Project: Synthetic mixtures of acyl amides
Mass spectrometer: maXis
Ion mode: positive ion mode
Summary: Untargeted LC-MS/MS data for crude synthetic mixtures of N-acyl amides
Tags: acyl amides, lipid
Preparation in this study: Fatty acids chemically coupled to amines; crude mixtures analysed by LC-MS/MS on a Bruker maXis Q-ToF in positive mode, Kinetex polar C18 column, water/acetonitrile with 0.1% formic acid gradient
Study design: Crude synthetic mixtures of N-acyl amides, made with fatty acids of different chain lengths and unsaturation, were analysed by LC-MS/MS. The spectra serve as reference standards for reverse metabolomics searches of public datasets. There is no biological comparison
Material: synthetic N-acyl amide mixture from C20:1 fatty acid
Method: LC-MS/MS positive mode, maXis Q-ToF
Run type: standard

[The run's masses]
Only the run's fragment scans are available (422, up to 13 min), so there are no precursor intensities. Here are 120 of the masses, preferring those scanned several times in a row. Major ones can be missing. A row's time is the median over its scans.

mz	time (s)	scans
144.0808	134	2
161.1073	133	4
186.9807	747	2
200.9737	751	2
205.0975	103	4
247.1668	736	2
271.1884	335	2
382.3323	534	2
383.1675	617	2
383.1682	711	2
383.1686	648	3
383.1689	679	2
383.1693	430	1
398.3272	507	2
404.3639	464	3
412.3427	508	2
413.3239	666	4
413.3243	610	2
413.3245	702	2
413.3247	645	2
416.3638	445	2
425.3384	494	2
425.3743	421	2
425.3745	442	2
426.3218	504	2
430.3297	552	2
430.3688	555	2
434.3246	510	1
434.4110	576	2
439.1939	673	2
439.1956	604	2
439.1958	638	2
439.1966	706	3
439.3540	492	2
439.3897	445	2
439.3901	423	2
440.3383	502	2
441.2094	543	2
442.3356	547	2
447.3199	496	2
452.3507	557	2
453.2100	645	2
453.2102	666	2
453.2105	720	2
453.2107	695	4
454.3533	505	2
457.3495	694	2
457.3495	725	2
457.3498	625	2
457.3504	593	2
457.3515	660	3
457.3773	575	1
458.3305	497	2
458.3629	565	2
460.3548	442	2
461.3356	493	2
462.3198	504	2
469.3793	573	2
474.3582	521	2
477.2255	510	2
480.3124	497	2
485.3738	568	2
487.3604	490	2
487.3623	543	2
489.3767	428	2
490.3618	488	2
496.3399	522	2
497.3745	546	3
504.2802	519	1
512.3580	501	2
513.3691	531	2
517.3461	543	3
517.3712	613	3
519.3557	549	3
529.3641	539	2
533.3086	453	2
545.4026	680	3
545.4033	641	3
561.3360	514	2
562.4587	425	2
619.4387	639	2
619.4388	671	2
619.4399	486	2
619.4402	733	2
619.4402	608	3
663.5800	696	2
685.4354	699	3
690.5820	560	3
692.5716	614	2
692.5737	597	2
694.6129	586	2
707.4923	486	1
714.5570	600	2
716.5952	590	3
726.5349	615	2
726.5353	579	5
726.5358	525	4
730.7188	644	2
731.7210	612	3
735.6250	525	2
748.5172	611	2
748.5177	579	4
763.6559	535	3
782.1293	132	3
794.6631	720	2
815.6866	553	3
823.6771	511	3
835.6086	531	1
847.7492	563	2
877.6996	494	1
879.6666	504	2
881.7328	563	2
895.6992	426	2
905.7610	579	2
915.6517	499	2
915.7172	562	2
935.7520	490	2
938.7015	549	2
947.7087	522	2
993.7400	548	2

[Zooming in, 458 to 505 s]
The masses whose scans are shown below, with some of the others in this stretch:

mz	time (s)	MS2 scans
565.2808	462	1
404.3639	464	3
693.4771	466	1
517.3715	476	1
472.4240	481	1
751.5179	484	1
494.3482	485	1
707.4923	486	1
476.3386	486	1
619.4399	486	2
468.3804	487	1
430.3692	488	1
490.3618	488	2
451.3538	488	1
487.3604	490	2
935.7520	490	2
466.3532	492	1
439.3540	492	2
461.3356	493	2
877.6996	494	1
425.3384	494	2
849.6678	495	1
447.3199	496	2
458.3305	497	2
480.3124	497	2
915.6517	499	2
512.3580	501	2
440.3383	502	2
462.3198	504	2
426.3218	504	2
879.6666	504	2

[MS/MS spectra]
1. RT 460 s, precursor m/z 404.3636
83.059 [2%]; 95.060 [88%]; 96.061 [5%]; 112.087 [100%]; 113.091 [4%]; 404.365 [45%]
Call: Ion C25H46N3O+, likely [M+H]+ of C25H45N3O; structure open. Class: Fatty Acyls.
Ranked candidates for C25H45N3O [M+H]+:
- histamine-C20:1, CCCCCCCCC=CCCCCCCCCCC(=O)NCCc1ncc[nH]1: 13%
- not listed: 87%
Peak formulas, by exact mass:
- 404.365 precursor
- 112.087 C5H10N3+
- 95.060 C5H7N2+

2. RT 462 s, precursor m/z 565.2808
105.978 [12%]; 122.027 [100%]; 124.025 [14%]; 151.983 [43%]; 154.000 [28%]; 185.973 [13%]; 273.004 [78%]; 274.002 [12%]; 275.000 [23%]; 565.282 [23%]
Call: Unassigned.

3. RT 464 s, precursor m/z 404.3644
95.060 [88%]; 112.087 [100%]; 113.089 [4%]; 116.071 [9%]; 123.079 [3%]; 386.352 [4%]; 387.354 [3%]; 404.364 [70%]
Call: Ion C25H46N3O+, likely [M+H]+ of C25H45N3O; structure open. Class: Fatty Acyls.
Ranked candidates for C25H45N3O [M+H]+:
- histamine-C20:1, CCCCCCCCC=CCCCCCCCCCC(=O)NCCc1ncc[nH]1: 13%
- not listed: 87%
Peak formulas, by exact mass:
- 404.364 precursor
- 386.352 C25H44N3+ loss of H2O
- 112.087 C5H10N3+
- 95.060 C5H7N2+

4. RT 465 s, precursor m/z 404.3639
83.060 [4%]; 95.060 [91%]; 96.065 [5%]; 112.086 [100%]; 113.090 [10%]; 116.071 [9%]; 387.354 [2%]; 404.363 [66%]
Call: Ion C25H46N3O+, likely [M+H]+ of C25H45N3O; structure open. Class: Fatty Acyls.
Ranked candidates for C25H45N3O [M+H]+:
- histamine-C20:1, CCCCCCCCC=CCCCCCCCCCC(=O)NCCc1ncc[nH]1: 13%
- not listed: 87%
Peak formulas, by exact mass:
- 404.363 precursor
- 112.086 C5H10N3+
- 95.060 C5H7N2+

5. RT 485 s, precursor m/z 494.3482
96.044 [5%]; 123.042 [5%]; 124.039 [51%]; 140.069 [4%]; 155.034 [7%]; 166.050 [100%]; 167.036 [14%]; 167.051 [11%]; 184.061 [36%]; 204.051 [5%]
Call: Tentative composition C28H48NO6+.
Peak formulas, by exact mass:
- 204.051 C7H10NO6+
- 184.061 C8H10NO4+
- 166.050 C8H8NO3+
- 155.034 C7H7O4+
- 124.039 C6H6NO2+
- 96.044 C5H6NO+

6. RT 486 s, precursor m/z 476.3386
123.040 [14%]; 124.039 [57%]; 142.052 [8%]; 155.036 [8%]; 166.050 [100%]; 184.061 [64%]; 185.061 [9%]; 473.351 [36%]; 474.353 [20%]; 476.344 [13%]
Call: Tentative composition C28H46NO5+. This ion alone may not settle the call.
Peak formulas, by exact mass:
- 184.061 C8H10NO4+
- 166.050 C8H8NO3+
- 124.039 C6H6NO2+

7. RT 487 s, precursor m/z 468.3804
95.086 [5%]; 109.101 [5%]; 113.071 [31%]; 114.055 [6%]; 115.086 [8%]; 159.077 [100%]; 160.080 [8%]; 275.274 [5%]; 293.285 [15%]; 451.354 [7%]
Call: The ion is C26H50N3O4+. Class: Carboxylic acids and derivatives.
Peak formulas, by exact mass:
- 451.354 C26H47N2O4+ loss of NH3
- 293.285 C20H37O+
- 275.274 C20H35+
- 159.077 C6H11N2O3+
- 115.086 C5H11N2O+
- 114.055 C5H8NO2+
- 113.071 C5H9N2O+
- 109.101 C8H13+
- 95.086 C7H11+

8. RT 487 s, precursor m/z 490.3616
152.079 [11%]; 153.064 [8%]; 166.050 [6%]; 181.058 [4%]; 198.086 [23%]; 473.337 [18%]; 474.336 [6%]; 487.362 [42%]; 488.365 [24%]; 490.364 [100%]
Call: Ion C26H49N3NaO4+, likely [M+Na]+ of C26H49N3O4; structure open.

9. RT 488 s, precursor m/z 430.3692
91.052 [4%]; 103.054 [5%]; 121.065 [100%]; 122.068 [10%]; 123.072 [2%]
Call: The ion is C28H48NO2+. Class: Phenols.
Peak formulas, by exact mass:
- 121.065 C8H9O+
- 103.054 C8H7+

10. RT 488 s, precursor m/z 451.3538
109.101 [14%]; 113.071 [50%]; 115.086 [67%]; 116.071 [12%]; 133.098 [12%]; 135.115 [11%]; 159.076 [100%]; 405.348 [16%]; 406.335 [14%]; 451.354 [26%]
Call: The ion is C26H47N2O4+. Class: Carboxylic acids and derivatives.
Peak formulas, by exact mass:
- 451.354 precursor
- 405.348 C25H45N2O2+ loss of CH2O2
- 159.076 C6H11N2O3+
- 133.098 C5H13N2O2+
- 116.071 C5H10NO2+
- 115.086 C5H11N2O+
- 113.071 C5H9N2O+
- 109.101 C8H13+

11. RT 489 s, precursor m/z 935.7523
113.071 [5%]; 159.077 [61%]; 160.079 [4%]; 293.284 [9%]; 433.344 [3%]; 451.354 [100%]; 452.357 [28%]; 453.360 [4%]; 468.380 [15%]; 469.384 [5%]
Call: Ion C52H99N6O8+, likely [2M+H]+ of C26H49N3O4; structure open. This ion alone may not settle the call.
Peak formulas, by exact mass:
- 468.380 C26H50N3O4+
- 293.284 C20H37O+
- 159.077 C6H11N2O3+
- 113.071 C5H9N2O+

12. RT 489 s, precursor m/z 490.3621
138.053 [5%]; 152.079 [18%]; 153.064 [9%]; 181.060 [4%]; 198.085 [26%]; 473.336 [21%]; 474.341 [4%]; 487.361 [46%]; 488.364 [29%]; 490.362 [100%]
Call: Ion C26H49N3NaO4+, likely [M+Na]+ of C26H49N3O4; structure open. Class: Carboxylic acids and derivatives.
Peak formulas, by exact mass:
- 490.362 precursor
- 473.336 C26H46N2NaO4+ loss of NH3
- 198.085 C6H13N3NaO3+
- 153.064 C5H10N2NaO2+
- 152.079 C5H11N3NaO+
- 138.053 C5H9NNaO2+

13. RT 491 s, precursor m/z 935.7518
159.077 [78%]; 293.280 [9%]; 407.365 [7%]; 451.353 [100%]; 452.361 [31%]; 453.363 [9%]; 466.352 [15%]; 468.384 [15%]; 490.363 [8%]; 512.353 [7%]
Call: Tentative composition C52H99N6O8+. This ion alone may not settle the call.
Peak formulas, by exact mass:
- 512.353 C35H46NO2+
- 468.384 C31H50NO2+
- 452.361 C24H46N5O3+
- 159.077 C6H11N2O3+

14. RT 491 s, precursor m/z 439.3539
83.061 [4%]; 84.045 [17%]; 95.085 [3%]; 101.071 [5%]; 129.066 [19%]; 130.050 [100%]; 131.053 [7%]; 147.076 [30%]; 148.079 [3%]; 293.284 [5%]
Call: The ion is C25H47N2O4+. Class: Carboxylic acids and derivatives.
Peak formulas, by exact mass:
- 293.284 C20H37O+
- 147.076 C5H11N2O3+
- 130.050 C5H8NO3+
- 129.066 C5H9N2O2+
- 101.071 C4H9N2O+
- 84.045 C4H6NO+
- 83.061 C4H7N2+

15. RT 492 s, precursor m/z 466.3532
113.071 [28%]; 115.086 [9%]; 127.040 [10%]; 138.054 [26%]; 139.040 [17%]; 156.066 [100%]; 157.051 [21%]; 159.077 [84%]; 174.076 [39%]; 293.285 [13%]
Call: Tentative composition C27H48NO5+.
Peak formulas, by exact mass:
- 174.076 C7H12NO4+
- 156.066 C7H10NO3+
- 139.040 C7H7O3+
- 138.054 C7H8NO2+
- 127.040 C6H7O3+

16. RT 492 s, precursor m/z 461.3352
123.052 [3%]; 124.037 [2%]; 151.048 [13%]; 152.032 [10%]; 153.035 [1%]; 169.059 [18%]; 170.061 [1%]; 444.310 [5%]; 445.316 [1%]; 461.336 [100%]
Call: Ion C25H46N2NaO4+, likely [M+Na]+ of C25H46N2O4; structure open. Class: Carboxylic acids and derivatives.
Peak formulas, by exact mass:
- 461.336 precursor
- 444.310 C25H43NNaO4+ loss of NH3
- 152.032 C5H7NNaO3+
- 151.048 C5H8N2NaO2+
- 124.037 C4H7NNaO2+
- 123.052 C4H8N2NaO+

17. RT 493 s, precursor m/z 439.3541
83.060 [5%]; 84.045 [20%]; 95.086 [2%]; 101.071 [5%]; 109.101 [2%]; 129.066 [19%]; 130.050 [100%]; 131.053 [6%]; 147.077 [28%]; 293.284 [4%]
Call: Comes out with scan 16, and together they fit one molecule, C25H46N2O4, as [M+Na]+ there and [M+H]+ here. The ion is then C25H47N2O4+.
Peak formulas, by exact mass:
- 147.077 C5H11N2O3+
- 130.050 C5H8NO3+
- 129.066 C5H9N2O2+
- 101.071 C4H9N2O+
- 84.045 C4H6NO+
- 83.060 C4H7N2+

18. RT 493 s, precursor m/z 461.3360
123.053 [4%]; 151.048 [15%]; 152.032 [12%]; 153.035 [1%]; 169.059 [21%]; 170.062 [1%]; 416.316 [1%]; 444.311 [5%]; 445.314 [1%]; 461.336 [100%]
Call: Ion C25H46N2NaO4+, likely [M+Na]+ of C25H46N2O4; structure open. Class: Carboxylic acids and derivatives.
Peak formulas, by exact mass:
- 461.336 precursor
- 169.059 C5H10N2NaO3+
- 152.032 C5H7NNaO3+
- 151.048 C5H8N2NaO2+
- 123.053 C4H8N2NaO+

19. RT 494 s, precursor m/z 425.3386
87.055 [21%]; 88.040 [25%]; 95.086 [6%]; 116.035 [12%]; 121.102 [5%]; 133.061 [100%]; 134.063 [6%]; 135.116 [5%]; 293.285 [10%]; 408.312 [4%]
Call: The ion is C24H45N2O4+. Class: Carboxylic acids and derivatives.
Peak formulas, by exact mass:
- 293.285 C20H37O+
- 135.116 C10H15+
- 133.061 C4H9N2O3+
- 121.102 C9H13+
- 116.035 C4H6NO3+
- 95.086 C7H11+
- 88.040 C3H6NO2+
- 87.055 C3H7N2O+

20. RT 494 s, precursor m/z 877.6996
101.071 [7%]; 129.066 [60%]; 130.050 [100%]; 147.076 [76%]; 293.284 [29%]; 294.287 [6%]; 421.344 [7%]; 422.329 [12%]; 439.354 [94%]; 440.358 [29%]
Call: Comes out with scan 16, and the two masses fit one molecule, C25H46N2O4, as [M+Na]+ there and [2M+H]+ here. So this ion is probably C50H93N4O8+.
Peak formulas, by exact mass:
- 439.354 C25H47N2O4+
- 422.329 C28H42N2O+•
- 293.284 C20H37O+
- 147.076 C5H11N2O3+
- 130.050 C5H8NO3+
- 129.066 C5H9N2O2+
- 101.071 C4H9N2O+

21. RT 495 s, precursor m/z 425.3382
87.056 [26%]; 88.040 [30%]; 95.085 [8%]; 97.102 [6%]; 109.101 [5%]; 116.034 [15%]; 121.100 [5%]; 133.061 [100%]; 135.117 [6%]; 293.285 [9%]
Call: The ion is C24H45N2O4+. Class: Carboxylic acids and derivatives.
Peak formulas, by exact mass:
- 293.285 C20H37O+
- 135.117 C10H15+
- 133.061 C4H9N2O3+
- 121.100 C9H13+
- 116.034 C4H6NO3+
- 109.101 C8H13+
- 97.102 C7H13+
- 95.085 C7H11+
- 88.040 C3H6NO2+
- 87.056 C3H7N2O+

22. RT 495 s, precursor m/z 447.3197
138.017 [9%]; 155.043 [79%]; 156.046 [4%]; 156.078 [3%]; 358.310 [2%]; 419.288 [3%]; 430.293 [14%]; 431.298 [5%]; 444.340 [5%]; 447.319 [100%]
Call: Ion C24H44N2NaO4+, likely [M+Na]+ of C24H44N2O4; structure open. Class: Carboxylic acids and derivatives.
Peak formulas, by exact mass:
- 447.319 precursor
- 430.293 C24H41NNaO4+ loss of NH3
- 419.288 C22H40N2NaO4+ loss of C2H4
- 156.078 C9H11NNa+
- 155.043 C4H8N2NaO3+
- 138.017 C4H5NNaO3+

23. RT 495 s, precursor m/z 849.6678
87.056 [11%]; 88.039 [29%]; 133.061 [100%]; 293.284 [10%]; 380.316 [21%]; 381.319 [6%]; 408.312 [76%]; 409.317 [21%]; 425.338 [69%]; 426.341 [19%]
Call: Appears at about the same time as scan 22, and the two masses fit one molecule, C24H44N2O4, as [M+Na]+ there and [2M+H]+ here. So this ion is probably C48H89N4O8+.
Peak formulas, by exact mass:
- 425.338 C24H45N2O4+
- 408.312 C24H42NO4+
- 380.316 C23H42NO3+
- 293.284 C20H37O+
- 133.061 C4H9N2O3+
- 88.039 C3H6NO2+
- 87.056 C3H7N2O+

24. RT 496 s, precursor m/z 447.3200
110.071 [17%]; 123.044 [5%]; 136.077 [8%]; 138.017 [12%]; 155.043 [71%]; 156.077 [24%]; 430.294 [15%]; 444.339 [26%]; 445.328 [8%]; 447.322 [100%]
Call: Ion C24H44N2NaO4+, likely [M+Na]+ of C24H44N2O4; structure open. Class: Carboxylic acids and derivatives.
Peak formulas, by exact mass:
- 447.322 precursor
- 430.294 C24H41NNaO4+ loss of NH3
- 155.043 C4H8N2NaO3+
- 138.017 C4H5NNaO3+
- 123.044 C7H7O2+

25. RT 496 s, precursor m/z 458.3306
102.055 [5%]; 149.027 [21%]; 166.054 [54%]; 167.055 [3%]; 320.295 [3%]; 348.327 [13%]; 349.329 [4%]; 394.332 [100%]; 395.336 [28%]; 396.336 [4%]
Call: Ion C25H48NO4S+, likely [M+H]+ of C25H47NO4S; structure open. Class: Carboxylic acids and derivatives.
Peak formulas, by exact mass:
- 394.332 C24H44NO3+ loss of CH4OS
- 348.327 C23H42NO+
- 166.054 C5H12NO3S+
- 149.027 C5H9O3S+
- 102.055 C4H8NO2+

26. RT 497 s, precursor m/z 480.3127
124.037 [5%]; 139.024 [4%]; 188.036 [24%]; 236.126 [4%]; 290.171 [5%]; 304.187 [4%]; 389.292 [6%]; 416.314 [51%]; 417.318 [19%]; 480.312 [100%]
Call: Comes out with scan 25, and together they fit one molecule, C25H47NO4S, as [M+H]+ there and [M+Na]+ here. The ion is then C25H47NNaO4S+.
Peak formulas, by exact mass:
- 480.312 precursor
- 416.314 C24H43NNaO3+ loss of CH4OS
- 304.187 C16H27NNaO3+
- 236.126 C11H19NNaO3+
- 188.036 C5H11NNaO3S+
- 124.037 C4H7NNaO2+

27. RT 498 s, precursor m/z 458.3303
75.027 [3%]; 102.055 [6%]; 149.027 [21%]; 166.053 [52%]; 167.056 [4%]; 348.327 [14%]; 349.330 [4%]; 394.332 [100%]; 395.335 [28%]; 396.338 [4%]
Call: Ion C25H48NO4S+, likely [M+H]+ of C25H47NO4S; structure open. Class: Carboxylic acids and derivatives.
Peak formulas, by exact mass:
- 394.332 C24H44NO3+ loss of CH4OS
- 348.327 C23H42NO+
- 166.053 C5H12NO3S+
- 149.027 C5H9O3S+
- 102.055 C4H8NO2+

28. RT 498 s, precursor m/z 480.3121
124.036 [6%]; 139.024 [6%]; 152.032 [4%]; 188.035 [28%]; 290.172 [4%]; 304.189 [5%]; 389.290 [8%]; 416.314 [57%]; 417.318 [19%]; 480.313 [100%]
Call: Comes out with scan 25, and the two masses fit one molecule, C25H47NO4S, as [M+H]+ there and [M+Na]+ here. That would make the ion C25H47NNaO4S+.
Peak formulas, by exact mass:
- 480.313 precursor
- 416.314 C24H43NNaO3+ loss of CH4OS
- 304.189 C16H27NNaO3+
- 290.172 C15H25NNaO3+
- 188.035 C5H11NNaO3S+
- 152.032 C5H7NNaO3+
- 124.036 C4H7NNaO2+

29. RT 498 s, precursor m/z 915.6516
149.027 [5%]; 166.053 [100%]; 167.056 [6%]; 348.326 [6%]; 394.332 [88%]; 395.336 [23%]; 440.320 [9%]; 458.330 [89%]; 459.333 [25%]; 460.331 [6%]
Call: Elutes with scan 25, and the two masses fit one molecule, C25H47NO4S, as [M+H]+ there and [2M+H]+ here. So this ion is probably C50H95N2O8S2+.
Peak formulas, by exact mass:
- 458.330 C25H48NO4S+
- 440.320 C25H46NO3S+
- 394.332 C24H44NO3+
- 348.326 C23H42NO+
- 166.053 C5H12NO3S+
- 149.027 C5H9O3S+

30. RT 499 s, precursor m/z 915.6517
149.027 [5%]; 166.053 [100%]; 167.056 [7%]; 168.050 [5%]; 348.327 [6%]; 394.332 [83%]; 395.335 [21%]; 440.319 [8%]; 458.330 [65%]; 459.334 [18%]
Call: Elutes with scan 25, and together they fit one molecule, C25H47NO4S, as [M+H]+ there and [2M+H]+ here. That would make the ion C50H95N2O8S2+.
Peak formulas, by exact mass:
- 458.330 C25H48NO4S+
- 440.319 C25H46NO3S+
- 394.332 C24H44NO3+
- 348.327 C23H42NO+
- 168.050 C4H10NO6+
- 166.053 C5H12NO3S+
- 149.027 C5H9O3S+

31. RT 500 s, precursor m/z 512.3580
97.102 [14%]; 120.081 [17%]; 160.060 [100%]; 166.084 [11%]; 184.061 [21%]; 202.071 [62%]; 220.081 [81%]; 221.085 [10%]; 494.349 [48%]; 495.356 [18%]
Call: By mass alone: 120.081 C8H10N+.

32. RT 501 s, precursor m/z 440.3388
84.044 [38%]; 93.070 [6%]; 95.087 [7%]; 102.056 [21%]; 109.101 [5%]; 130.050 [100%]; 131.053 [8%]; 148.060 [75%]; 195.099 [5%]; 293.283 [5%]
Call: Tentative composition C25H46NO5+. Class: Carboxylic acids and derivatives.
Peak formulas, by exact mass:
- 148.060 C5H10NO4+
- 130.050 C5H8NO3+
- 109.101 C8H13+
- 102.056 C4H8NO2+
- 93.070 C7H9+
- 84.044 C4H6NO+

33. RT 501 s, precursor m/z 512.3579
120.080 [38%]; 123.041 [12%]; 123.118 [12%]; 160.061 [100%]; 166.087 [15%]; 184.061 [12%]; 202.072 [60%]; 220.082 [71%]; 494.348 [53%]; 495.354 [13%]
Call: By mass alone: 166.087 C9H12NO2+.

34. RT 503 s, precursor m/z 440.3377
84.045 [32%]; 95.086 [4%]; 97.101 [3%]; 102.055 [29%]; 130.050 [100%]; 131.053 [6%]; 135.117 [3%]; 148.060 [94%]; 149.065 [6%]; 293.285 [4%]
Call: Tentative composition C25H46NO5+. Class: Carboxylic acids and derivatives.
Peak formulas, by exact mass:
- 148.060 C5H10NO4+
- 130.050 C5H8NO3+
- 102.055 C4H8NO2+
- 95.086 C7H11+
- 84.045 C4H6NO+

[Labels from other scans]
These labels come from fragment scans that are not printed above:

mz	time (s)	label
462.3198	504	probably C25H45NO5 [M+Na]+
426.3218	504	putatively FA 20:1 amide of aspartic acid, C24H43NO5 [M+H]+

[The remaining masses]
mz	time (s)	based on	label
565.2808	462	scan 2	no label
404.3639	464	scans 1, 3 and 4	probably C25H45N3O [M+H]+
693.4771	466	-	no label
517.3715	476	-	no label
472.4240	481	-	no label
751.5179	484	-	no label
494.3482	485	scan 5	tentatively C28H48NO6+
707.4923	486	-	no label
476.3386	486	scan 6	tentatively C28H46NO5+
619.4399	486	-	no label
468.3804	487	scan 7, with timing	probably [M+H]+ of the molecule that gives 490.3618 (C26H49N3O4)
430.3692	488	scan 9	C28H48NO2+
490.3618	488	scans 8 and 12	probably C26H49N3O4 [M+Na]+
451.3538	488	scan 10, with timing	probably [M+H-NH3]+ of the molecule that gives 935.7520 (C26H49N3O4)
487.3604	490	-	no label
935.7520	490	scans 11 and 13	probably C26H49N3O4 [2M+H]+
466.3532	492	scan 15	tentatively C27H48NO5+
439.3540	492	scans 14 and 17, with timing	probably [M+H]+ of the molecule that gives 461.3356 (C25H46N2O4)
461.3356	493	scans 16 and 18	probably C25H46N2O4 [M+Na]+
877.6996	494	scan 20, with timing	probably [2M+H]+ of the molecule that gives 461.3356 (C25H46N2O4)
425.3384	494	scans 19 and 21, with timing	probably [M+H]+ of the molecule that gives 447.3199 (C24H44N2O4)
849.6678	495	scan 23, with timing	probably [2M+H]+ of the molecule that gives 447.3199 (C24H44N2O4)
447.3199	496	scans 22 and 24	probably C24H44N2O4 [M+Na]+
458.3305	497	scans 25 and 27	probably C25H47NO4S [M+H]+
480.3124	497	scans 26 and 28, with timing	probably [M+Na]+ of the molecule that gives 458.3305 (C25H47NO4S)
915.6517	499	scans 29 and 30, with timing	probably [2M+H]+ of the molecule that gives 458.3305 (C25H47NO4S)
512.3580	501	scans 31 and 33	no label
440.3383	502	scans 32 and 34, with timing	probably [M+H]+ of the molecule that gives 462.3198 (C25H45NO5)
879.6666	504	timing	probably [2M+H]+ of the molecule that gives 462.3198 (C25H45NO5)

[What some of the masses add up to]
- At 488 s, 2 masses probably come from one molecule, C26H49N3O4: 490.3618 [M+Na]+ and 468.3804 [M+H]+.
- At 490 s, 2 masses probably come from one molecule, C26H49N3O4: 935.7520 [2M+H]+ and 451.3538 [M+H-NH3]+.
- At 493 s, 3 masses probably come from one molecule, C25H46N2O4: 461.3356 [M+Na]+, 439.3540 [M+H]+ and 877.6996 [2M+H]+.
- At 496 s, 3 masses probably come from one molecule, C24H44N2O4: 447.3199 [M+Na]+, 425.3384 [M+H]+ and 849.6678 [2M+H]+.
- At 497 s, 3 masses probably come from one molecule, C25H47NO4S: 458.3305 [M+H]+, 480.3124 [M+Na]+ and 915.6517 [2M+H]+.
- At 504 s, 3 masses probably come from one molecule, C25H45NO5: 462.3198 [M+Na]+, 440.3383 [M+H]+ and 879.6666 [2M+H]+.